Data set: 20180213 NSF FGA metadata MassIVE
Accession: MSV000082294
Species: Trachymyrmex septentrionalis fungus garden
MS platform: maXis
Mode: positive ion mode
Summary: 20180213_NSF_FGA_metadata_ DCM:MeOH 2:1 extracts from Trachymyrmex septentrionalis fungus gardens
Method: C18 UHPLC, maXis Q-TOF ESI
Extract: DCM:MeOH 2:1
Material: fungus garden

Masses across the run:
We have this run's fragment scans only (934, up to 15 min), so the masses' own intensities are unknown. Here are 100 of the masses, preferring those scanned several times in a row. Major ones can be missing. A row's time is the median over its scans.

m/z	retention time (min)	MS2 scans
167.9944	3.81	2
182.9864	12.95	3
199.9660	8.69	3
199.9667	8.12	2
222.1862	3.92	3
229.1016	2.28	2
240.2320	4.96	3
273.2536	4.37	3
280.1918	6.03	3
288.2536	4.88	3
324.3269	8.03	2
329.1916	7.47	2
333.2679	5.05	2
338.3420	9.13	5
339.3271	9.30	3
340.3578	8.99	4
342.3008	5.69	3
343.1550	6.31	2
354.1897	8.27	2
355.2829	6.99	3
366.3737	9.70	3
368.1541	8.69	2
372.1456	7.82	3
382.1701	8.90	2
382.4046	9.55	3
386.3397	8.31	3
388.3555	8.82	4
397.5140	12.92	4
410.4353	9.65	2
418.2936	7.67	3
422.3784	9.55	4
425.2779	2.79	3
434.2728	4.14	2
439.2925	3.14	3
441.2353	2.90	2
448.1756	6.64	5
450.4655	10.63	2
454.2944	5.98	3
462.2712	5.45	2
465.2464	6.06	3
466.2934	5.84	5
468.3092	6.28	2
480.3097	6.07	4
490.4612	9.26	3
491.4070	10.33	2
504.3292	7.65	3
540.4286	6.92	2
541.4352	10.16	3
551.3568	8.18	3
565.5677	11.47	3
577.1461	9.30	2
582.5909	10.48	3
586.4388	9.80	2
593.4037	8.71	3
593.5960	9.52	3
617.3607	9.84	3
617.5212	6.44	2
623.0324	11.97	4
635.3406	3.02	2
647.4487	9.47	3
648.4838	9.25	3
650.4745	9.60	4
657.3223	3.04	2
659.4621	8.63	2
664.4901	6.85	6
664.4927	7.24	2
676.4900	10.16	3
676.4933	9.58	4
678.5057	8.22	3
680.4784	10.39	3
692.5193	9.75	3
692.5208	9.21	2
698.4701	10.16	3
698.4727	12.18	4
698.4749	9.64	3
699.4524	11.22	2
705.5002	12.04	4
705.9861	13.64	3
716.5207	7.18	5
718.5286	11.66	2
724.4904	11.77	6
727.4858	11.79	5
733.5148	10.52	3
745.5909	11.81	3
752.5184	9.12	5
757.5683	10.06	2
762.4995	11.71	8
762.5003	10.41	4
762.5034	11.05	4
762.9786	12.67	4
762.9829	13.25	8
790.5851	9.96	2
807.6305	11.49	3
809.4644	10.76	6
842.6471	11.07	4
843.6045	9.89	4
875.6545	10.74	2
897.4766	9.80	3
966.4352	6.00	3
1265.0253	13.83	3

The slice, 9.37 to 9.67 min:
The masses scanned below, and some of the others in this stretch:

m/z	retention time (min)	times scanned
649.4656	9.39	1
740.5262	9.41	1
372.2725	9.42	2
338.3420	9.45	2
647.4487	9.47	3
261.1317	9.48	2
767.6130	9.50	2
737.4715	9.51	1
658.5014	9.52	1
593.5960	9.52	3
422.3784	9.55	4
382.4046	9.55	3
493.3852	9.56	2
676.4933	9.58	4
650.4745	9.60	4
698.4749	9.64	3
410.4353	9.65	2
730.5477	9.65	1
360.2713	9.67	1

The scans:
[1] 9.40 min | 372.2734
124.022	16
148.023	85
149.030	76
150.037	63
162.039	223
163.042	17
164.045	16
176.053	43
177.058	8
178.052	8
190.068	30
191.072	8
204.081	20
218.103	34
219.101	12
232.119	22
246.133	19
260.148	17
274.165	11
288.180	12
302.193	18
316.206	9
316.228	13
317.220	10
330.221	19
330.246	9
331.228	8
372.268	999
Ion formula C24H38NS+; adduct and structure open.

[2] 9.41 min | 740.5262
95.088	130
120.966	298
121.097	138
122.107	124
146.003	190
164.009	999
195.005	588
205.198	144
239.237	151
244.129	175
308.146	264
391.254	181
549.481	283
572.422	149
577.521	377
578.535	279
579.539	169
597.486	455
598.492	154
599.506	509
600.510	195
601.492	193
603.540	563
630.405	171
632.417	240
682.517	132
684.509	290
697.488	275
Best ion formula, uncertain: C41H75NO8P+. This scan alone may not settle the call.
Peak assignments: 682.517 C39H73NO6P+ (C2H2O2 lost); 601.492 C35H70O5P+; 599.506 C39H67O4+; 598.492 C35H69NO4P+; 244.129 C8H23NO5P+; 239.237 C16H31O+; 195.005 C5H8O6P+; 164.009 C4H7NO4P+

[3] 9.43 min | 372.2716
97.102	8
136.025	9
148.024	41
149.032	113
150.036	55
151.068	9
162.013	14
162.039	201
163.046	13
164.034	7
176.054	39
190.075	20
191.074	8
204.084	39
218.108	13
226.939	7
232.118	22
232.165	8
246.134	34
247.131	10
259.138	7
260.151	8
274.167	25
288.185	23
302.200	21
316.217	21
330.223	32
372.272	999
Ion formula C24H38NS+; adduct and structure open. This scan alone may not settle the call.

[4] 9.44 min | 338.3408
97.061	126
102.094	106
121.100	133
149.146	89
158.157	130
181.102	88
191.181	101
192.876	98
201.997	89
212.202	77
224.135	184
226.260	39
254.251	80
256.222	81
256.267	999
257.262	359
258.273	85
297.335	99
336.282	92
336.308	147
Best ion formula, uncertain: C22H44NO+. Much of the strong signal is not assigned to this ion.

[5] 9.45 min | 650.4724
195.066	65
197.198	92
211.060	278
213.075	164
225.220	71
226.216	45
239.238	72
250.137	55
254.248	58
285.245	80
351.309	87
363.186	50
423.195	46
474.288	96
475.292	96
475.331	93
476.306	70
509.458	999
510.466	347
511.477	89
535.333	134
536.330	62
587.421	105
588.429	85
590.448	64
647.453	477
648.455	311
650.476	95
[M+H]+ of PE 29:0, C34H68NO8P (rule-based lipid annotation).
Peak assignments: 650.476 C34H69NO8P+ (precursor); 590.448 C32H65NO6P+ (C2H4O2 lost); 536.330 C26H51NO8P+; 509.458 C32H61O4+; 254.248 C16H32NO+; 239.238 C16H31O+; 226.216 C14H28NO+; 225.220 C15H29O+; 213.075 C10H13O5+; 211.060 C10H11O5+; 195.066 C10H11O4+

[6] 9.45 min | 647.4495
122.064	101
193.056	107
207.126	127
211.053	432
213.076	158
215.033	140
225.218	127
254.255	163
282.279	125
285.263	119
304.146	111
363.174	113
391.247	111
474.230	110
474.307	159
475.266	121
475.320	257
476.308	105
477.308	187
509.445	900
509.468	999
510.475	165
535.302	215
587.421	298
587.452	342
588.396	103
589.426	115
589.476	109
Best ion formula, uncertain: C36H64NaO8+. This scan alone may not settle the call.

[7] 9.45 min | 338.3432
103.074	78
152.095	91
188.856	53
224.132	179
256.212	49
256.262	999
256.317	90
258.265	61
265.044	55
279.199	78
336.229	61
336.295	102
[M+H]+ of C22H43NO; a weak lead is N-cyclohexylhexadecanamide, CCCCCCCCCCCCCCCC(=O)NC1CCCCC1 or something close to it. This scan alone may not settle the call.
Peak assignments: 256.262 C16H34NO+ (C6H10 lost)

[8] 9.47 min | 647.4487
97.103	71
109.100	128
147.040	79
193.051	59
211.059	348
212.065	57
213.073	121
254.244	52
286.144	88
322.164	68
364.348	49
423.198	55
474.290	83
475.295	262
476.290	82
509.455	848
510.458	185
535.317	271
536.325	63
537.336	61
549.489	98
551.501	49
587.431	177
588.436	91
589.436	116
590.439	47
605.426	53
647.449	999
Ion C36H64NaO8+, likely [M+Na]+ of C36H64O8; structure open. This scan alone may not settle the call.
Peak assignments: 647.449 C36H64NaO8+ (precursor); 537.336 C28H50NaO8+; 423.198 C20H32NaO8+; 213.073 C8H14NaO5+; 211.059 C10H11O5+; 147.040 C7H8NaO2+

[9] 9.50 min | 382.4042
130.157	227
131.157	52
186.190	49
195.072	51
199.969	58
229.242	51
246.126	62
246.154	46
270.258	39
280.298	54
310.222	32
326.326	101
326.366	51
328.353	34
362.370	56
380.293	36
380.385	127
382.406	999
Best ion formula, uncertain: C25H52NO+.

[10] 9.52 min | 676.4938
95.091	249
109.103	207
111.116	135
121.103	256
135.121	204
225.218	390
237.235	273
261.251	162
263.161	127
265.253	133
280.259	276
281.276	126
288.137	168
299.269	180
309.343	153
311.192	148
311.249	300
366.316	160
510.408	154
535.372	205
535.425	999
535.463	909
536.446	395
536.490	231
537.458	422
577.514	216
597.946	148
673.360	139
Probably PE 31:1, C36H70NO8P, as [M+H]+.

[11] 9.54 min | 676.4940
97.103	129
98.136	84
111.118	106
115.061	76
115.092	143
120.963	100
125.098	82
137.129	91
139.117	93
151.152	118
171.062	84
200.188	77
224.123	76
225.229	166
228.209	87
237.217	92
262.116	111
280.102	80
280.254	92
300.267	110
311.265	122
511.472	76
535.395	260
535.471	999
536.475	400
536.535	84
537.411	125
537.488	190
[M+H]+ of PE 31:1, C36H70NO8P (rule-based lipid annotation).
Peak assignments: 537.488 C34H65O4+; 535.471 C34H63O4+; 511.472 C32H63O4+; 300.267 C21H34N+

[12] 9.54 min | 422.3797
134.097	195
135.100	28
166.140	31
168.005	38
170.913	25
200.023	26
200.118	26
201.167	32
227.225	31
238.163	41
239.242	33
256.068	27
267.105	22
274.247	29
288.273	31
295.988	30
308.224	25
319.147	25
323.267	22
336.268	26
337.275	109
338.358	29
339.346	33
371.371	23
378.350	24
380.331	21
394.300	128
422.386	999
Losses from the precursor: C3H6 to 380.331. Fragments with one fitting formula: 134.097 C9H12N+.

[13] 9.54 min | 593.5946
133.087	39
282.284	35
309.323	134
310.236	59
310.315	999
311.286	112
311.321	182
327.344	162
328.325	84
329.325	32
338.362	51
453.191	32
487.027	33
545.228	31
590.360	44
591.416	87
Ion C38H77N2O2+, likely [M+H]+ of C38H76N2O2; structure open. Much of the strong signal is not assigned to this ion.

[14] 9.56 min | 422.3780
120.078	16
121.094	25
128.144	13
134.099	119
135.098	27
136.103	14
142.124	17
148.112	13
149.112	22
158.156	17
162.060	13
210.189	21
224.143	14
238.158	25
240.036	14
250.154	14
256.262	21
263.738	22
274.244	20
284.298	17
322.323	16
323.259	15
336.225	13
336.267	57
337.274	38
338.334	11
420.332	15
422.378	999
Best ion formula, uncertain: C30H48N+.

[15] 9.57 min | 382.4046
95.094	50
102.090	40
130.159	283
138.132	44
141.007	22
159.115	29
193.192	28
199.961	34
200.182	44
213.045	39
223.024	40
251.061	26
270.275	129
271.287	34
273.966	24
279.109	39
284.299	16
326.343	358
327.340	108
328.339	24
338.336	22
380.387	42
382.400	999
[M+H]+ of C25H51NO; a weak lead is amylamine-C20:0, CCCCCCCCCCCCCCCCCCCC(=O)NCCCCC or something close to it. This scan alone may not settle the call.
Peak assignments: 382.400 C25H52NO+ (precursor); 326.343 C21H44NO+ (C4H8 lost); 130.159 C8H20N+; 102.090 C5H12NO+

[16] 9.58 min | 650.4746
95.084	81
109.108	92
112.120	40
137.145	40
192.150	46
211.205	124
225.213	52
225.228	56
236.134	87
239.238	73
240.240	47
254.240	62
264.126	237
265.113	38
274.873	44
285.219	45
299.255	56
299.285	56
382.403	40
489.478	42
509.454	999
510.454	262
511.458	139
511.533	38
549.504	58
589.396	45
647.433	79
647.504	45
PE 29:0, C34H68NO8P, [M+H]+; phosphatidylethanolamine by its class-specific fragments.
Peak assignments: 509.454 C32H61O4+; 382.403 C25H52NO+; 285.219 C20H29O+; 239.238 C16H31O+; 211.205 C14H27O+; 95.084 C7H11+

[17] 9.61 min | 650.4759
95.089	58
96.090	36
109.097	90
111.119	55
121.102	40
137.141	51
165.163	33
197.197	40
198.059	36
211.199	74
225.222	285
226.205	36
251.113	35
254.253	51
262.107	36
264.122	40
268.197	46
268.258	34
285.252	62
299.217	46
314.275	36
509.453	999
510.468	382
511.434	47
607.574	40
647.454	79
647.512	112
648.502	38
phosphatidylethanolamine; PE 29:0; C34H68NO8P; [M+H]+.
Peak assignments: 511.434 C31H59O5+; 509.453 C32H61O4+; 225.222 C15H29O+; 121.102 C9H13+

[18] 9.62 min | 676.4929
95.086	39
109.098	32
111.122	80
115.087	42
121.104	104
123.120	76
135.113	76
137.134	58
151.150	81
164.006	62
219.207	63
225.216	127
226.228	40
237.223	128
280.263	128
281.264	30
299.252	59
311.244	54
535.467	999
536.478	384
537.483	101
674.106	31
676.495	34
[M+H]+ of PE 31:1, C36H70NO8P (rule-based lipid annotation). Only the total of carbons and double bonds is known.
Peak assignments: 676.495 C36H71NO8P+ (precursor); 536.478 C30H67NO4P+; 280.263 C18H34NO+; 237.223 C16H29O+

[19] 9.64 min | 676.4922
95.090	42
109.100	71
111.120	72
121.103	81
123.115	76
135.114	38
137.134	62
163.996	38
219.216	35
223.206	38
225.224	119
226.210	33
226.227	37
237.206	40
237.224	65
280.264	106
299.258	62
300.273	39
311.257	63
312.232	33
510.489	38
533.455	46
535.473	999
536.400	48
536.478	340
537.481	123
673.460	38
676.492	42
phosphatidylethanolamine; PE 31:1; C36H70NO8P; [M+H]+.
Peak assignments: 676.492 C36H71NO8P+ (precursor); 535.473 C34H63O4+; 533.455 C34H61O4+; 311.257 C19H35O3+; 299.258 C18H35O3+; 280.264 C18H34NO+; 109.100 C8H13+

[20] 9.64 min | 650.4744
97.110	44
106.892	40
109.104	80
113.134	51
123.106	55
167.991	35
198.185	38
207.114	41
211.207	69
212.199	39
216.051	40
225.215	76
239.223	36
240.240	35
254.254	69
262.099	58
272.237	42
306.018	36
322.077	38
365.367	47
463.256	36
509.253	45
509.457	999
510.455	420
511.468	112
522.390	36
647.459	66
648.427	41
[M+H]+ of PE 29:0, C34H68NO8P (rule-based lipid annotation).
Peak assignments: 511.468 C32H63O4+; 509.457 C32H61O4+; 272.237 C19H30N+; 207.114 C9H20O3P+

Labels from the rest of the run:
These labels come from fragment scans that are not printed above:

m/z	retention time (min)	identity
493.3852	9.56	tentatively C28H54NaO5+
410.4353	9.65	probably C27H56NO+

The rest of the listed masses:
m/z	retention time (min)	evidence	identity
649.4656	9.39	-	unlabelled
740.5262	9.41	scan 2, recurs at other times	tentatively C41H75NO8P+ (perhaps background, or a peak's tail)
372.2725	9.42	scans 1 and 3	probably C24H38NS+
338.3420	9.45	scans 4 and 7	tentatively N-cyclohexylhexadecanamide or an isomer, C22H43NO [M+H]+, usually a lab contaminant
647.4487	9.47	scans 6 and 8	probably C36H64O8 [M+Na]+
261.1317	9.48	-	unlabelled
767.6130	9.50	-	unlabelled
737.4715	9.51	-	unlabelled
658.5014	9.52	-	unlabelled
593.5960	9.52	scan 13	probably C38H76N2O2 [M+H]+ (the spectrum may be mixed)
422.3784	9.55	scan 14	tentatively C30H48N+
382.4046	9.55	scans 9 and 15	tentatively amylamine-C20:0 or an isomer, C25H51NO [M+H]+
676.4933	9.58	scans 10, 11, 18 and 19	likely PE 31:1, C36H70NO8P [M+H]+
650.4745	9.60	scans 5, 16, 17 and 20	PE 29:0, C34H68NO8P [M+H]+
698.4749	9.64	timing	probably [M+Na]+ of the molecule that gives 676.4933 (likely PE 31:1)
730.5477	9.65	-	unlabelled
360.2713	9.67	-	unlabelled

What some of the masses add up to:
- At 9.58 min, 2 masses probably come from one molecule, likely PE 31:1 (C36H70NO8P): 676.4933 [M+H]+ and 698.4749 [M+Na]+.